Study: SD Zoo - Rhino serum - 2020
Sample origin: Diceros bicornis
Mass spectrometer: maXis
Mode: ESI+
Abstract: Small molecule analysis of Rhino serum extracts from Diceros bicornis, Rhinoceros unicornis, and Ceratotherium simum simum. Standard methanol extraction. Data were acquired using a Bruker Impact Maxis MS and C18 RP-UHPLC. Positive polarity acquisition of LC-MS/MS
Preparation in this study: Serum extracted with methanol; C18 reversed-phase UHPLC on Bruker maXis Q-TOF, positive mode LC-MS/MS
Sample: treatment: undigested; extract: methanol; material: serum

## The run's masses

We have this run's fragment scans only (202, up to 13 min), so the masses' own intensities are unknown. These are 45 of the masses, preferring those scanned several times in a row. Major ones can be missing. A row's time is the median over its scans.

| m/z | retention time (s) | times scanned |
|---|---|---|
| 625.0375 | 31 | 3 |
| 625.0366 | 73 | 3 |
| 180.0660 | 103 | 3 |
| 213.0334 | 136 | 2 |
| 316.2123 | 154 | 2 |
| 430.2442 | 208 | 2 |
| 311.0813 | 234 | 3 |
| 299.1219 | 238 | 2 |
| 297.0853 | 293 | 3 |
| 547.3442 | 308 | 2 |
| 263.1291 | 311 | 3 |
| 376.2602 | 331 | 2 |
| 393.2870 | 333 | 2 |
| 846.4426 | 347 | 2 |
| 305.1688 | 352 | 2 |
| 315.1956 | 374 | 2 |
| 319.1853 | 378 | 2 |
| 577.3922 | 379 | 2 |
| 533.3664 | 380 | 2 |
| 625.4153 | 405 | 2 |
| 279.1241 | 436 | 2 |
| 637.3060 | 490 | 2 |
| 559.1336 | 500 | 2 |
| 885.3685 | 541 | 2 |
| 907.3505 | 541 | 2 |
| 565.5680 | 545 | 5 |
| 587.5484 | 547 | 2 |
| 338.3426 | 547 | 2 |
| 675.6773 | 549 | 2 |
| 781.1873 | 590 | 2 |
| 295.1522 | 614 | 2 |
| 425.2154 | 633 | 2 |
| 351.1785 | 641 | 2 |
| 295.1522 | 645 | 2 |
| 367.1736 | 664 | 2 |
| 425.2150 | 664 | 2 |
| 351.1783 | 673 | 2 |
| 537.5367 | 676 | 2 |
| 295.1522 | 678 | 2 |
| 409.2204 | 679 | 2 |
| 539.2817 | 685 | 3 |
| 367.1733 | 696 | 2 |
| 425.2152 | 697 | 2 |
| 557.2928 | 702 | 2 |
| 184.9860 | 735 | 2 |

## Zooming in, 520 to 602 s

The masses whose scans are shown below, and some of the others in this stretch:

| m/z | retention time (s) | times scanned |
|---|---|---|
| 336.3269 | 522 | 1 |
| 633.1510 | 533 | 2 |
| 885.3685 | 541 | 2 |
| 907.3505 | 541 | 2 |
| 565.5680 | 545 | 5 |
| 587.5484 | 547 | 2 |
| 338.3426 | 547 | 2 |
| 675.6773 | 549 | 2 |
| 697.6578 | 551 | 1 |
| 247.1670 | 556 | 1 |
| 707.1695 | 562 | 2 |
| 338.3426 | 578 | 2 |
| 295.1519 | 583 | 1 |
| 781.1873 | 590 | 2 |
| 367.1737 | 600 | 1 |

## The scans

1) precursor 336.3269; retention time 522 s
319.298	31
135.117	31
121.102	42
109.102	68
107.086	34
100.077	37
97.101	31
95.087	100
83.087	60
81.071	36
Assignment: Composition C22H42NO+; not identified further.
Peak assignments: m/z 135.117 C10H15+; m/z 121.102 C9H13+; m/z 109.102 C8H13+; m/z 107.086 C8H11+; m/z 97.101 C7H13+; m/z 83.087 C6H11+; m/z 81.071 C6H9+

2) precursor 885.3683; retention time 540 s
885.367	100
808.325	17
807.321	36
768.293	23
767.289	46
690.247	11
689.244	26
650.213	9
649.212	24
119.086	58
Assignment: Tentatively CC(C)(c1ccccc1)c1ccc(OP2(=O)OCC3(CO2)COP(=O)(Oc2ccc(C(C)(C)c4ccccc4)cc2C(C)(C)c2ccccc2)OC3)c(C(C)(C)c2ccccc2)c1 (C53H58O8P2, [M+H]+).
Structure candidates for C53H58O8P2 [M+H]+, most likely first: CC(C)(c1ccccc1)c1ccc(OP2(=O)OCC3(CO2)COP(=O)(Oc2ccc(C(C)(C)c4ccccc4)cc2C(C)(C)c2ccccc2)OC3)c(C(C)(C)c2ccccc2)c1 0.55; other 0.45
Peak assignments: m/z 885.367 C53H59O8P2+ (precursor); m/z 807.321 C47H53O8P2+ (loss of C6H6); m/z 768.293 C51H46O3P2+•; m/z 119.086 C9H11+

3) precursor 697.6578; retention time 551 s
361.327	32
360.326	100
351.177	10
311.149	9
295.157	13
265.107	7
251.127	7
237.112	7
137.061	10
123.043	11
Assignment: Composition C44H86N2NaO2+; not identified further. This ion alone may not settle the call.
Peak assignments: m/z 137.061 C8H9O2+; m/z 123.043 C5H8NaO2+

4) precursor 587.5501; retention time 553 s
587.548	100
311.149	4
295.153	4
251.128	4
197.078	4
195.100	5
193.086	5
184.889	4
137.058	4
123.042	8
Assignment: Composition C36H72N2NaO2+; not identified further. This ion alone may not settle the call.

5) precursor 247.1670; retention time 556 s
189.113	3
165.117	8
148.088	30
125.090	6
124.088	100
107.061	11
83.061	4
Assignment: Best ion formula, uncertain: C12H19N6+.
Peak assignments: m/z 148.088 C8H10N3+ (loss of C4H9N3); m/z 124.088 C6H10N3+; m/z 107.061 C6H7N2+

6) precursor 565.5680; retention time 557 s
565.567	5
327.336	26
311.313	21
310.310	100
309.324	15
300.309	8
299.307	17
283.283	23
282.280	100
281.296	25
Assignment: Likely N-[2-(hexadecanoylamino)ethyl]octadecanamide, CCCCCCCCCCCCCCCCCC(=O)NCCNC(=O)CCCCCCCCCCCCCCC or a close isomer (C36H72N2O2, [M+H]+).
Peak assignments: m/z 565.567 C36H73N2O2+ (precursor); m/z 327.336 C20H43N2O+; m/z 310.310 C20H40NO+; m/z 299.307 C18H39N2O+; m/z 282.280 C18H36NO+; m/z 281.296 C18H37N2+

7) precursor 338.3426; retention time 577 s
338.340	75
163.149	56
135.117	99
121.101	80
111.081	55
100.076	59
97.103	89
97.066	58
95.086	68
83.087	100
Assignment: Likely formula C22H43NO ([M+H]+, ion C22H44NO+).
Peak assignments: m/z 338.340 C22H44NO+ (precursor); m/z 163.149 C12H19+; m/z 135.117 C10H15+; m/z 121.101 C9H13+; m/z 111.081 C7H11O+; m/z 100.076 C5H10NO+; m/z 95.086 C7H11+; m/z 83.087 C6H11+

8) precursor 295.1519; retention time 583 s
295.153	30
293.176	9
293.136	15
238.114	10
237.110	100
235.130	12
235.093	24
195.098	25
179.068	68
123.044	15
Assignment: Best ion formula, uncertain: C14H24NaO5+.
Structure candidates for C14H24O5 [M+Na]+, most likely first: 1,2-bis[(4S)-2,2-dimethyl-1,3-dioxolan-4-yl]but-3-en-2-ol, C=CC(O)(CC1COC(C)(C)O1)C1COC(C)(C)O1 0.16; other 0.84
Peak assignments: m/z 295.153 C14H24NaO5+ (precursor); m/z 237.110 C11H18NaO4+ (loss of C3H6O); m/z 235.130 C12H20NaO3+ (loss of C2H4O2); m/z 235.093 C11H16NaO4+ (loss of C3H8O); m/z 195.098 C9H16NaO3+; m/z 179.068 C8H12NaO3+; m/z 123.044 C7H7O2+

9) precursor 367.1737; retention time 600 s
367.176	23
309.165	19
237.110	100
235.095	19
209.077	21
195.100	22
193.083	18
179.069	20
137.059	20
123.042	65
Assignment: Likely formula C17H28O7 ([M+Na]+, ion C17H28NaO7+).
Peak assignments: m/z 237.110 C11H18NaO4+; m/z 235.095 C11H16NaO4+; m/z 195.100 C9H16NaO3+; m/z 193.083 C9H14NaO3+; m/z 179.069 C8H12NaO3+; m/z 137.059 C8H9O2+; m/z 123.042 C5H8NaO2+

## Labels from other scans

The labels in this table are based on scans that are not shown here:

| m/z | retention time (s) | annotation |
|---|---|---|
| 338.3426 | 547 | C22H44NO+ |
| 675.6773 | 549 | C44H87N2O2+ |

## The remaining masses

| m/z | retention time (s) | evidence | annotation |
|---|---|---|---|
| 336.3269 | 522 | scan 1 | C22H42NO+ |
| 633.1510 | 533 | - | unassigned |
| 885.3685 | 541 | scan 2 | tentatively CC(C)(c1ccccc1)c1ccc(OP2(=O)OCC3(CO2)COP(=O)(Oc2ccc(C(C)(C)c4ccccc4)cc2C(C)(C)c2ccccc2)OC3)c(C(C)(C)c2ccccc2)c1, C53H58O8P2 [M+H]+, usually a lab contaminant |
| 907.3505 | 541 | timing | probably [M+Na]+ of the molecule that gives 885.3685 (C53H58O8P2), usually a lab contaminant |
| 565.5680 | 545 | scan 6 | likely N-[2-(hexadecanoylamino)ethyl]octadecanamide or an isomer, C36H72N2O2 [M+H]+, usually a lab contaminant |
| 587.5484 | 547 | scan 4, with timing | probably [M+Na]+ of the molecule that gives 565.5680 (likely N-[2-(hexadecanoylamino)ethyl]octadecanamide or an isomer), usually a lab contaminant |
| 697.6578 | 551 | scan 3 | probably C44H86N2NaO2+ |
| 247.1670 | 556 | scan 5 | tentatively C12H19N6+ |
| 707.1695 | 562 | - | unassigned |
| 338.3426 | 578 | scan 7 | probably C22H43NO [M+H]+ |
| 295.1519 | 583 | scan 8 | tentatively C14H24NaO5+ |
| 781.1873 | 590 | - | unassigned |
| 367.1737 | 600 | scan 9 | probably C17H28O7 [M+Na]+ |

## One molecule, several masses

- At 541 s, 2 masses probably come from one molecule, tentatively CC(C)(c1ccccc1)c1ccc(OP2(=O)OCC3(CO2)COP(=O)(Oc2ccc(C(C)(C)c4ccccc4)cc2C(C)(C)c2ccccc2)OC3)c(C(C)(C)c2ccccc2)c1 (C53H58O8P2), usually a lab contaminant: 885.3685 [M+H]+ and 907.3505 [M+Na]+.
- At 545 s, 2 masses probably come from one molecule, likely N-[2-(hexadecanoylamino)ethyl]octadecanamide or an isomer (C36H72N2O2), usually a lab contaminant: 565.5680 [M+H]+ and 587.5484 [M+Na]+.